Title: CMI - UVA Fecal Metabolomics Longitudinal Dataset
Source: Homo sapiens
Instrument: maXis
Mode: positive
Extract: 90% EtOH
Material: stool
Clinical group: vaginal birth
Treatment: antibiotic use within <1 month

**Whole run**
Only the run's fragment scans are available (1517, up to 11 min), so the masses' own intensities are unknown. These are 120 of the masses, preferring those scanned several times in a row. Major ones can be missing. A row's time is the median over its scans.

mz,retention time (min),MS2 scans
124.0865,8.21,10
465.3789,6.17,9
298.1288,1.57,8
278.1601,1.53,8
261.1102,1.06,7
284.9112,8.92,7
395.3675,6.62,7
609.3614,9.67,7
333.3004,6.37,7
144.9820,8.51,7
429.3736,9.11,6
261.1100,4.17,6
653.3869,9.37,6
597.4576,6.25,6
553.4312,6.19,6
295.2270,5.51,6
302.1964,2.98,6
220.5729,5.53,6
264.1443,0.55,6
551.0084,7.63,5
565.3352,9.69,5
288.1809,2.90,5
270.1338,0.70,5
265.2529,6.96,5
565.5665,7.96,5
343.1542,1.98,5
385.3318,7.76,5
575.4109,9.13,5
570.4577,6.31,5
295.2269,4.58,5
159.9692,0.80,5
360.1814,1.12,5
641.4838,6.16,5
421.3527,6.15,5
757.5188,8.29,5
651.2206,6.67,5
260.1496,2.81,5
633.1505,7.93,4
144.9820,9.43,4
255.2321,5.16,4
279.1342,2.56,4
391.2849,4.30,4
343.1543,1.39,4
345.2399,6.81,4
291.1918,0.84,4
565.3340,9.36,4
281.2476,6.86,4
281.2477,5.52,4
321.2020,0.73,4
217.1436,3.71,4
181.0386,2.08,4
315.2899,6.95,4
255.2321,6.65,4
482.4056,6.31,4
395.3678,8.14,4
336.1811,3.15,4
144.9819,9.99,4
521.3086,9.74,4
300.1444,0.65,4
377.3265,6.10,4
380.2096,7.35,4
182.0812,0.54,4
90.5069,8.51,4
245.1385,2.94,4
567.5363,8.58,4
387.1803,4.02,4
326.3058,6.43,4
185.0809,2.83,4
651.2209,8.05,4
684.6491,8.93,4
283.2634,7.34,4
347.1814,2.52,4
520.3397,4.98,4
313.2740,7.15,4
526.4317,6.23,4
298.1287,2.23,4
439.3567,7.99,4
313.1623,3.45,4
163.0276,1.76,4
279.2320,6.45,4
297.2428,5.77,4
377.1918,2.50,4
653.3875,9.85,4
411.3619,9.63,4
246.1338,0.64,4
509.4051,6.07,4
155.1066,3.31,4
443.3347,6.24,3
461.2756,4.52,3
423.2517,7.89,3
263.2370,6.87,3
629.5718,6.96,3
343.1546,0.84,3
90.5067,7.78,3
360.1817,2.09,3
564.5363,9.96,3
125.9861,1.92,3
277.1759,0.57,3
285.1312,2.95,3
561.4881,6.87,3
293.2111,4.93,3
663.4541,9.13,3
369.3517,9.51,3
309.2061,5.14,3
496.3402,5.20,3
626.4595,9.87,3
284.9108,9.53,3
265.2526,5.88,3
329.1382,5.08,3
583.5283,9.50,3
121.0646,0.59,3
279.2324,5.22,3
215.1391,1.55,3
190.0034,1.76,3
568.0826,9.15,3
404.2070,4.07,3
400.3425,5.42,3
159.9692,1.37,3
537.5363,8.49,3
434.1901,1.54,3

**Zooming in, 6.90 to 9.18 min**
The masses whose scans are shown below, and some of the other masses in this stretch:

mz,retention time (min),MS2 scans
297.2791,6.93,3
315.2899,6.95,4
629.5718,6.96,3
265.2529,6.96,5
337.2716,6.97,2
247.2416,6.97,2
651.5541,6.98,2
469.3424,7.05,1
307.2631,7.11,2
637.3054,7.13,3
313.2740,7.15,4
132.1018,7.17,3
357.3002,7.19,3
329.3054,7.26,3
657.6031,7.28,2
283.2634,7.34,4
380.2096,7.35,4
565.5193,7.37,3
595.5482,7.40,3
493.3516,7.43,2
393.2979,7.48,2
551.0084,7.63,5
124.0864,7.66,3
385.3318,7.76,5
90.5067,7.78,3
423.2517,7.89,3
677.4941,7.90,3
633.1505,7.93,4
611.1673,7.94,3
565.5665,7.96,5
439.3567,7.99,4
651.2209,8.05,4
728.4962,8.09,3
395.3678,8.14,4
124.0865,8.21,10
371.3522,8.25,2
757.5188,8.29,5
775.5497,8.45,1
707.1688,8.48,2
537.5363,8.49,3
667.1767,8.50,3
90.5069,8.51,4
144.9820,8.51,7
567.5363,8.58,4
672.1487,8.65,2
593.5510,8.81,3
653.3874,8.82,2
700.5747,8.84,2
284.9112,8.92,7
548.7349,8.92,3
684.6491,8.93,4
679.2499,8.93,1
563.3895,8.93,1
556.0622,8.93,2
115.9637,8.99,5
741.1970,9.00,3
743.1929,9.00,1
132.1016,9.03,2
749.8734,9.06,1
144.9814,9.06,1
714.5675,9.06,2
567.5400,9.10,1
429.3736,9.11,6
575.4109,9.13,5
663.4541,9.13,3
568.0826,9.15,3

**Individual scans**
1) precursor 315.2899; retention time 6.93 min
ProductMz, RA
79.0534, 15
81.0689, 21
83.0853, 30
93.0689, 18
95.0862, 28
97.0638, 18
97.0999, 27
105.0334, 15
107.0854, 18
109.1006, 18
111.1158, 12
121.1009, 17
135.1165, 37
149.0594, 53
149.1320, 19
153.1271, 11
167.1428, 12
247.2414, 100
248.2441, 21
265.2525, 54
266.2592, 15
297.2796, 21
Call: Likely formula C19H38O3 ([M+H]+, ion C19H39O3+). Class: Fatty Acyls.
Assigned peaks:
- m/z 265.2525 C18H33O+
- m/z 247.2414 C18H31+
- m/z 167.1428 C11H19O+
- m/z 153.1271 C10H17O+
- m/z 149.1320 C11H17+
- m/z 135.1165 C10H15+
- m/z 121.1009 C9H13+
- m/z 111.1158 C8H15+
- m/z 109.1006 C8H13+
- m/z 107.0854 C8H11+
- m/z 97.0638 C6H9O+
- m/z 95.0862 C7H11+
- m/z 93.0689 C7H9+
- m/z 83.0853 C6H11+
- m/z 81.0689 C6H9+
- m/z 79.0534 C6H7+
Candidates for C19H38O3 [M+H]+, with the chance of each:
- methyl 8-hydroxyoctadecanoate, CCCCCCCCCCC(O)CCCCCCC(=O)OC: 0.06
- methyl (9R)-9-hydroxyoctadecanoate, CCCCCCCCCC(O)CCCCCCCC(=O)OC: 0.04
- methyl 13-hydroxyoctadecanoate, CCCCCC(O)CCCCCCCCCCCC(=O)OC: 0.03
- Octadecanoic acid, 7-hydroxy-, methyl ester, CCCCCCCCCCCC(O)CCCCCC(=O)OC: 0.03
- something else: 0.84

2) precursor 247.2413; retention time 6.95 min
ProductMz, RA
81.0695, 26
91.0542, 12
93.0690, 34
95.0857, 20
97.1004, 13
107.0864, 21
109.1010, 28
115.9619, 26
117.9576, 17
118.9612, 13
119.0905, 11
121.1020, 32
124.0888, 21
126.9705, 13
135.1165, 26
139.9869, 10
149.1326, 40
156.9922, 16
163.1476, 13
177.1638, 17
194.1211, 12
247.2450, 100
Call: By mass alone: 163.1476 C12H19+, 149.1326 C11H17+, 135.1165 C10H15+, 109.1010 C8H13+, 95.0857 C7H11+, 91.0542 C7H7+, 81.0695 C6H9+. Possible markers: 91.0542 (benzyl or tropylium).

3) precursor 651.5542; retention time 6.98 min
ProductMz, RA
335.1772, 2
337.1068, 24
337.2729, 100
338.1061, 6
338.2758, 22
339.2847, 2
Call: Elutes with scan 1, and the two masses fit one molecule, C19H38O3, as [M+H]+ there and [2M+Na]+ here. The ion is then C38H76NaO6+.
Assigned peaks:
- m/z 337.2729 C21H37O3+

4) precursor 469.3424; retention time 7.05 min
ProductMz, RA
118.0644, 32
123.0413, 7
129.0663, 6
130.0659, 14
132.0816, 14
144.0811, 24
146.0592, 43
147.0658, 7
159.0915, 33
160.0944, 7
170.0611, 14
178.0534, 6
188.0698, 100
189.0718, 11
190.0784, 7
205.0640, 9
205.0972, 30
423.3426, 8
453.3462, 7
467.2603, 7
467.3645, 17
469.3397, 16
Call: Probably FA 18:1 amide of tryptophan, C29H44N2O3, as [M+H]+.
Assigned peaks:
- m/z 469.3397 C29H45N2O3+ (precursor)
- m/z 205.0972 C11H13N2O2+
- m/z 205.0640 C15H9O+
- m/z 188.0698 C11H10NO2+
- m/z 159.0915 C10H11N2+
- m/z 146.0592 C9H8NO+
- m/z 144.0811 C10H10N+
- m/z 129.0663 C5H9N2O2+
- m/z 118.0644 C8H8N+

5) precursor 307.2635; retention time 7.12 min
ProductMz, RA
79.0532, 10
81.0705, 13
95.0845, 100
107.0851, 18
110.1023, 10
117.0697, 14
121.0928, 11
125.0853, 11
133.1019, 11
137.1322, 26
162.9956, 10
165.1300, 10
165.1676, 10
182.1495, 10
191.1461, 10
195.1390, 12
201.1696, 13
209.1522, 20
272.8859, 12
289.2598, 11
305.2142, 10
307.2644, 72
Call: The ion is C20H35O2+.
Assigned peaks:
- m/z 307.2644 C20H35O2+ (precursor)
- m/z 137.1322 C10H17+
- m/z 133.1019 C10H13+
- m/z 117.0697 C9H9+
- m/z 107.0851 C8H11+
- m/z 95.0845 C7H11+
- m/z 81.0705 C6H9+
- m/z 79.0532 C6H7+

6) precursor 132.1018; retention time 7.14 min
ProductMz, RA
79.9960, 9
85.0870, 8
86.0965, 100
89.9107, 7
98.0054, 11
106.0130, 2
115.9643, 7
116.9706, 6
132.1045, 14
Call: Likely formula C6H13NO2 ([M+H]+, ion C6H14NO2+). Class: Carboxylic acids and derivatives.
Assigned peaks:
- m/z 86.0965 C5H12N+
Candidates for C6H13NO2 [M+H]+, with the chance of each:
- Isoleucine, CCC(C)C(N)C(=O)O: 0.16
- Leucine, CC(C)CC(N)C(=O)O: 0.05
- something else: 0.79

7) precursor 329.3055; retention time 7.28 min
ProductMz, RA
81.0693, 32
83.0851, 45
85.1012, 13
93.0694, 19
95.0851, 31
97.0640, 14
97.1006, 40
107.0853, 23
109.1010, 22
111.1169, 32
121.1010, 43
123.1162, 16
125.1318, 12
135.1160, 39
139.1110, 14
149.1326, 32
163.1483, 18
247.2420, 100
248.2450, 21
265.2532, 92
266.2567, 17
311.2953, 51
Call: Likely formula C20H40O3 ([M+H]+, ion C20H41O3+). Class: Fatty Acyls.
Assigned peaks:
- m/z 247.2420 C18H31+
- m/z 163.1483 C12H19+
- m/z 149.1326 C11H17+
- m/z 139.1110 C9H15O+
- m/z 135.1160 C10H15+
- m/z 125.1318 C9H17+
- m/z 123.1162 C9H15+
- m/z 121.1010 C9H13+
- m/z 111.1169 C8H15+
- m/z 109.1010 C8H13+
- m/z 107.0853 C8H11+
- m/z 97.1006 C7H13+
- m/z 97.0640 C6H9O+
- m/z 95.0851 C7H11+
- m/z 93.0694 C7H9+
- m/z 85.1012 C6H13+
- m/z 83.0851 C6H11+
- m/z 81.0693 C6H9+
Candidates for C20H40O3 [M+H]+, with the chance of each:
- ethyl 12-hydroxyoctadecanoate, CCCCCCC(O)CCCCCCCCCCC(=O)OCC: 0.09
- ethyl 10-hydroxyoctadecanoate, CCCCCCCCC(O)CCCCCCCCC(=O)OCC: 0.07
- ethyl 9-hydroxyoctadecanoate, CCCCCCCCCC(O)CCCCCCCC(=O)OCC: 0.06
- something else: 0.78

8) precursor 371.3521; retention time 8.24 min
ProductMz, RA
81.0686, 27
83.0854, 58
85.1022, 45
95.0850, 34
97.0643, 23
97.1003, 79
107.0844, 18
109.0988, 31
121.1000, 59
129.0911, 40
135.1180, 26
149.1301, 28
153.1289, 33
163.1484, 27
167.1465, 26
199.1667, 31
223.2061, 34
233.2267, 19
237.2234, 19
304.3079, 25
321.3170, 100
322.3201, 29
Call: By mass alone: 129.0911 C7H13O2+, 97.0643 C6H9O+, 95.0850 C7H11+, 83.0854 C6H11+.

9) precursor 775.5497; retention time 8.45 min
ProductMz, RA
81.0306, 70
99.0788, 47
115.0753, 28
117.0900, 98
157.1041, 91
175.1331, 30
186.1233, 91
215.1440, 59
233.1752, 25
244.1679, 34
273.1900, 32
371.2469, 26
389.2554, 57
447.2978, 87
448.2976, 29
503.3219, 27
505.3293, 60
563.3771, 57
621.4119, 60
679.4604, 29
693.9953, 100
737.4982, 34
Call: By mass alone: 115.0753 C6H11O2+.

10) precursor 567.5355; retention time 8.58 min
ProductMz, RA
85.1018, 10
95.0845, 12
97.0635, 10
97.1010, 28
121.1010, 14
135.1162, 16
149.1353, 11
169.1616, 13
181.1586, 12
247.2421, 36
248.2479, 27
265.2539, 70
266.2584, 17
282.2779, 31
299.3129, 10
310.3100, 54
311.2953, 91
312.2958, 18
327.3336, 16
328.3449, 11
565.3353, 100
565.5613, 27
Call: Ion formula probably C36H71O4+.

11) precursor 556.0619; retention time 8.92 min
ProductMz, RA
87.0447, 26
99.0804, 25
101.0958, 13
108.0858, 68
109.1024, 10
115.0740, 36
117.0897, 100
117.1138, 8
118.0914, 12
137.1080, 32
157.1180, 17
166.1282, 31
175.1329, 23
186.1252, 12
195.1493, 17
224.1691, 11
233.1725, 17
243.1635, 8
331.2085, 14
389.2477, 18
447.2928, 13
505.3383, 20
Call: Ion formula probably C22H18Cl2F6N3O3+. A better scan would help confirm this.
Assigned peaks:
- m/z 101.0958 C6H13O+
- m/z 99.0804 C6H11O+
- m/z 87.0447 C4H7O2+
Candidates for C22H17Cl2F6N3O3 [M+H]+, with the chance of each:
- Fluralaner, Cc1cc(C2=NOC(c3cc(Cl)cc(Cl)c3)(C(F)(F)F)C2)ccc1C(=O)NCC(O)=NCC(F)(F)F: 0.19
- something else: 0.81

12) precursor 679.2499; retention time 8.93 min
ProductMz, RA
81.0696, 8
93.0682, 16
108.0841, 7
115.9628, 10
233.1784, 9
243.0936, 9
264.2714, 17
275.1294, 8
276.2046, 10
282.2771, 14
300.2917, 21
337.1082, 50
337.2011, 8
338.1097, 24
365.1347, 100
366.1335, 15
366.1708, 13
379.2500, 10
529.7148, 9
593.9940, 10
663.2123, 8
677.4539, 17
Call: By mass alone: 81.0696 C6H9+. Tentative formulas, best first: C35H39N2O12+ 0.10.

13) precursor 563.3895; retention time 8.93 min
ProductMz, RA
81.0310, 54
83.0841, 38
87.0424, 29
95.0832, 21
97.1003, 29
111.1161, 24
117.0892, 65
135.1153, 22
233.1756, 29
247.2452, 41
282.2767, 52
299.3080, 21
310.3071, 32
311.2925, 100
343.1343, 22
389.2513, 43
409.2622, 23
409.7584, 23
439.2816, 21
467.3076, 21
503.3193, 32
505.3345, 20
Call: By mass alone: 111.1161 C8H15+.

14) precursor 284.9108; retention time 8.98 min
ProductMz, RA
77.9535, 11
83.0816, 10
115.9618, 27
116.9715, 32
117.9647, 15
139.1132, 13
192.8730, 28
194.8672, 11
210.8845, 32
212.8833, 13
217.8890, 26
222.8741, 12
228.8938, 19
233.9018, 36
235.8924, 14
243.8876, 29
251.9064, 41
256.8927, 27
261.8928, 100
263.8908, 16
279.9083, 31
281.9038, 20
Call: Likely inorganic or metal-containing ion.

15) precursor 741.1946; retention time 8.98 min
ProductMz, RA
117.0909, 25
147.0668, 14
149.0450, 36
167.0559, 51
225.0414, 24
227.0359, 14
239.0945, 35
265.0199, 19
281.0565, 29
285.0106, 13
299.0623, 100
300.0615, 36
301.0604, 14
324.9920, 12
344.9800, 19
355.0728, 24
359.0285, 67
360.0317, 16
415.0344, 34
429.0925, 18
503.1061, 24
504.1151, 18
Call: Likely siloxane background ion. A better scan would help confirm this.

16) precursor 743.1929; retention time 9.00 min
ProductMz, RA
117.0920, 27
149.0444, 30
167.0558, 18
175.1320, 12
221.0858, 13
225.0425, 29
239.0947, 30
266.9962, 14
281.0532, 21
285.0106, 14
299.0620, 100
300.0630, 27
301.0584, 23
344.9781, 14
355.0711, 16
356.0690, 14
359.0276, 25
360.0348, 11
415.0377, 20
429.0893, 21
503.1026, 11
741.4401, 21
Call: By mass alone: 167.0558 C6H7N4O2+, 149.0444 C5H9O5+.

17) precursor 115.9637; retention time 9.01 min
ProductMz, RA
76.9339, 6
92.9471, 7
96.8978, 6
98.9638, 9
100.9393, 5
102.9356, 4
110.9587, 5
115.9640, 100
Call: Likely inorganic or metal-containing ion.

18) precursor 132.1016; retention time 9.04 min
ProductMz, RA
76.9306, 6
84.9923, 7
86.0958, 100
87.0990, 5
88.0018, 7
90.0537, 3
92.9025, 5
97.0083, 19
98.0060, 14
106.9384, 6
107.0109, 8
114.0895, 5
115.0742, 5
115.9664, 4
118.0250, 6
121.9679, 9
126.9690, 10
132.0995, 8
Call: [M+H]+ of C6H13NO2; a weak lead is Leucine, CC(C)CC(N)C(=O)O or something close to it. Class: Carboxylic acids and derivatives. A better scan would help confirm this.
Assigned peaks:
- m/z 115.0742 C6H11O2+
- m/z 86.0958 C5H12N+

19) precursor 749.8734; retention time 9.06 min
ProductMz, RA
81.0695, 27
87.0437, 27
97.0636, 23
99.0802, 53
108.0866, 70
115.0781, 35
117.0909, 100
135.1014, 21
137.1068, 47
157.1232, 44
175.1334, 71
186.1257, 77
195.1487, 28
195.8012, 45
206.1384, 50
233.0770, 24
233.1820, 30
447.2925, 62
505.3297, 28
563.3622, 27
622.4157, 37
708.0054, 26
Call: By mass alone: 137.1068 C8H13N2+, 135.1014 C6H15O3+, 117.0909 C6H13O2+, 99.0802 C6H11O+, 87.0437 C4H7O2+, 81.0695 C6H9+.

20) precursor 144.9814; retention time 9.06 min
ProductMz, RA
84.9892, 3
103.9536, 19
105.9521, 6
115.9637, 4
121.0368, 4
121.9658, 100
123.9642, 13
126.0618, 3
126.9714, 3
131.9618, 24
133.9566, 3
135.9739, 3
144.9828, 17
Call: Likely inorganic or metal-containing ion.

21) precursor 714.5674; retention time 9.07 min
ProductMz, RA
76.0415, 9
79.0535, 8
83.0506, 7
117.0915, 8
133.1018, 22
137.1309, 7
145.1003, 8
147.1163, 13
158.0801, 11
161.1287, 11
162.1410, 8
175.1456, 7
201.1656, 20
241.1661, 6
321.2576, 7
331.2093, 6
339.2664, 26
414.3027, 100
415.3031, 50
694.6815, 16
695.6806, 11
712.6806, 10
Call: Ion formula probably C44H76NO6+.

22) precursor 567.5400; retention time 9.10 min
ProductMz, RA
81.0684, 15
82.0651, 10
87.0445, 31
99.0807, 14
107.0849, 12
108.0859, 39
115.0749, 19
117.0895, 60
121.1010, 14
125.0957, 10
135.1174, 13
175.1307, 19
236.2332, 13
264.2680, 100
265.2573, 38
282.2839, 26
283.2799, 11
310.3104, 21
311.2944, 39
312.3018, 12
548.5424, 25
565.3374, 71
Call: By mass alone: 125.0957 C8H13O+, 121.1010 C9H13+, 115.0749 C6H11O2+, 107.0849 C8H11+, 99.0807 C6H11O+, 82.0651 C5H8N+.

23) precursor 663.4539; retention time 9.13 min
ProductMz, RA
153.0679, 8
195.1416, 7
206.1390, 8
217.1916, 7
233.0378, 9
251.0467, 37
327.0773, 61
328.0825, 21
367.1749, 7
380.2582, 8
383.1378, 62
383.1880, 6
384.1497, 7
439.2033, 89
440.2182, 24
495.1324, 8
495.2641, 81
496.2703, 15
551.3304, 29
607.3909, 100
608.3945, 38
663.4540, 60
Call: [M+H]+ of C42H63O4P, probably Tris(2,4-di-tert-butylphenyl)phosphate, CC(C)(C)c1ccc(OP(=O)(Oc2ccc(C(C)(C)C)cc2C(C)(C)C)Oc2ccc(C(C)(C)C)cc2C(C)(C)C)c(C(C)(C)C)c1. Class: Organic phosphoric acids and derivatives.
Assigned peaks:
- m/z 663.4540 C42H64O4P+ (precursor)
- m/z 607.3909 C38H56O4P+
- m/z 495.2641 C30H40O4P+
- m/z 439.2033 C26H32O4P+
- m/z 327.0773 C18H16O4P+
- m/z 251.0467 C12H12O4P+
- m/z 153.0679 C5H14O3P+
Candidates for C42H63O4P [M+H]+, with the chance of each:
- Tris(2,4-di-tert-butylphenyl)phosphate, CC(C)(C)c1ccc(OP(=O)(Oc2ccc(C(C)(C)C)cc2C(C)(C)C)Oc2ccc(C(C)(C)C)cc2C(C)(C)C)c(C(C)(C)C)c1: 0.79
- something else: 0.21

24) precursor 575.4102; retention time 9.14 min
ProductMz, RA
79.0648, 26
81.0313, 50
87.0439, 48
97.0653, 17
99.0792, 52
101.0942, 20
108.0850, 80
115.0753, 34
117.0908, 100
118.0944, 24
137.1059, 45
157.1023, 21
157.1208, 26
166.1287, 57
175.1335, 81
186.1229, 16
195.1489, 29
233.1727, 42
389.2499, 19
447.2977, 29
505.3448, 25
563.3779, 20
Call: By mass alone: 117.0908 C6H13O2+, 115.0753 C6H11O2+, 87.0439 C4H7O2+.

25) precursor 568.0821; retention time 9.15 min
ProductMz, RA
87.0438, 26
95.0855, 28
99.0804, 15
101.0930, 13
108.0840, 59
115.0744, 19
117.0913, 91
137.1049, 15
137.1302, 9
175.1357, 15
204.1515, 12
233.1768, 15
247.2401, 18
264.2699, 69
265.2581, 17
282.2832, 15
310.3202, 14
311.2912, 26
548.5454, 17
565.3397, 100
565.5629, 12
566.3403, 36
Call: By mass alone: 117.0913 C6H13O2+, 99.0804 C6H11O+, 95.0855 C7H11+, 87.0438 C4H7O2+.

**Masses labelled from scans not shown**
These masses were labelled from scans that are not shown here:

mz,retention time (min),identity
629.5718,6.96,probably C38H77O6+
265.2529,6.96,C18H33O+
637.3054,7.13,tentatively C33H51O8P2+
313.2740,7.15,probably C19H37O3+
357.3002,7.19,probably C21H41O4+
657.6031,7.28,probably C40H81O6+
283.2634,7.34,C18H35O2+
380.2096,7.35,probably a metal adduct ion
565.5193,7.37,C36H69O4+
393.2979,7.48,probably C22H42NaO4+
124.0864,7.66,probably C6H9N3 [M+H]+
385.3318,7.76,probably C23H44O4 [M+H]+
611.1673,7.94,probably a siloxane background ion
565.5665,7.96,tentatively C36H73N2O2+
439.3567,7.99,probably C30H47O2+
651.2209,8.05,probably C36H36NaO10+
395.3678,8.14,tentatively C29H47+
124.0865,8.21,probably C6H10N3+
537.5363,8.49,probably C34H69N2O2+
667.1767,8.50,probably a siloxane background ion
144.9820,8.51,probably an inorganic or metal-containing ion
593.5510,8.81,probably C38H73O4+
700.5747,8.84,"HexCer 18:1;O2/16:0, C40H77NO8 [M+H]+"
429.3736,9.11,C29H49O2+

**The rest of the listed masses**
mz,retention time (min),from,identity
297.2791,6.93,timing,probably [M+H-H2O]+ of the molecule that gives 315.2899 (C19H38O3)
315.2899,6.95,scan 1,probably C19H38O3 [M+H]+
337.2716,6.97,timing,probably [M+Na]+ of the molecule that gives 315.2899 (C19H38O3)
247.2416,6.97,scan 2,unknown
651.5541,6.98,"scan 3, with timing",probably [2M+Na]+ of the molecule that gives 315.2899 (C19H38O3)
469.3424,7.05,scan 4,"likely FA 18:1 amide of tryptophan, C29H44N2O3 [M+H]+"
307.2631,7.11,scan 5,C20H35O2+
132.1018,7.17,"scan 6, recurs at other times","probably C6H13NO2 [M+H]+ (perhaps background, or a peak's tail)"
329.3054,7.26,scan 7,probably C20H40O3 [M+H]+
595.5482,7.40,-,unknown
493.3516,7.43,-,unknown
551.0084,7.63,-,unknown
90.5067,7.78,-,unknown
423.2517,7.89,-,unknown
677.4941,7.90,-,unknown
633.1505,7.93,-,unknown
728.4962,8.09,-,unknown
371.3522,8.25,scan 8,unknown
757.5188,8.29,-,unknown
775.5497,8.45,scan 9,unknown
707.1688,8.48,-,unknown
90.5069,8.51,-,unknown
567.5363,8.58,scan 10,tentatively C36H71O4+
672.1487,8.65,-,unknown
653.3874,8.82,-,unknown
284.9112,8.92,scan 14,probably an inorganic or metal-containing ion
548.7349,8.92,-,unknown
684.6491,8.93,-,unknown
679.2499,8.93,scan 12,unknown
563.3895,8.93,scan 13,unknown
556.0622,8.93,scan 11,tentatively C22H18Cl2F6N3O3+
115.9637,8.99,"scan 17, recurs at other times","probably an inorganic or metal-containing ion (perhaps background, or a peak's tail)"
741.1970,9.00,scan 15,probably a siloxane background ion
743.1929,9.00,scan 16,unknown
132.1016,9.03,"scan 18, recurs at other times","tentatively Leucine or an isomer, C6H13NO2 [M+H]+ (perhaps background, or a peak's tail)"
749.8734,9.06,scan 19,unknown
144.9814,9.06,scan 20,probably an inorganic or metal-containing ion
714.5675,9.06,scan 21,tentatively C44H76NO6+
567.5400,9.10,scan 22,unknown
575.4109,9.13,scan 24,unknown
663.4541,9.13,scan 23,"likely Tris(2,4-di-tert-butylphenyl)phosphate, C42H63O4P [M+H]+, usually a lab contaminant"
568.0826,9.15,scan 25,unknown

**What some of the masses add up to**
- At 6.95 min, 4 masses probably come from one molecule, C19H38O3: 315.2899 [M+H]+, 337.2716 [M+Na]+, 297.2791 [M+H-H2O]+ and 651.5541 [2M+Na]+.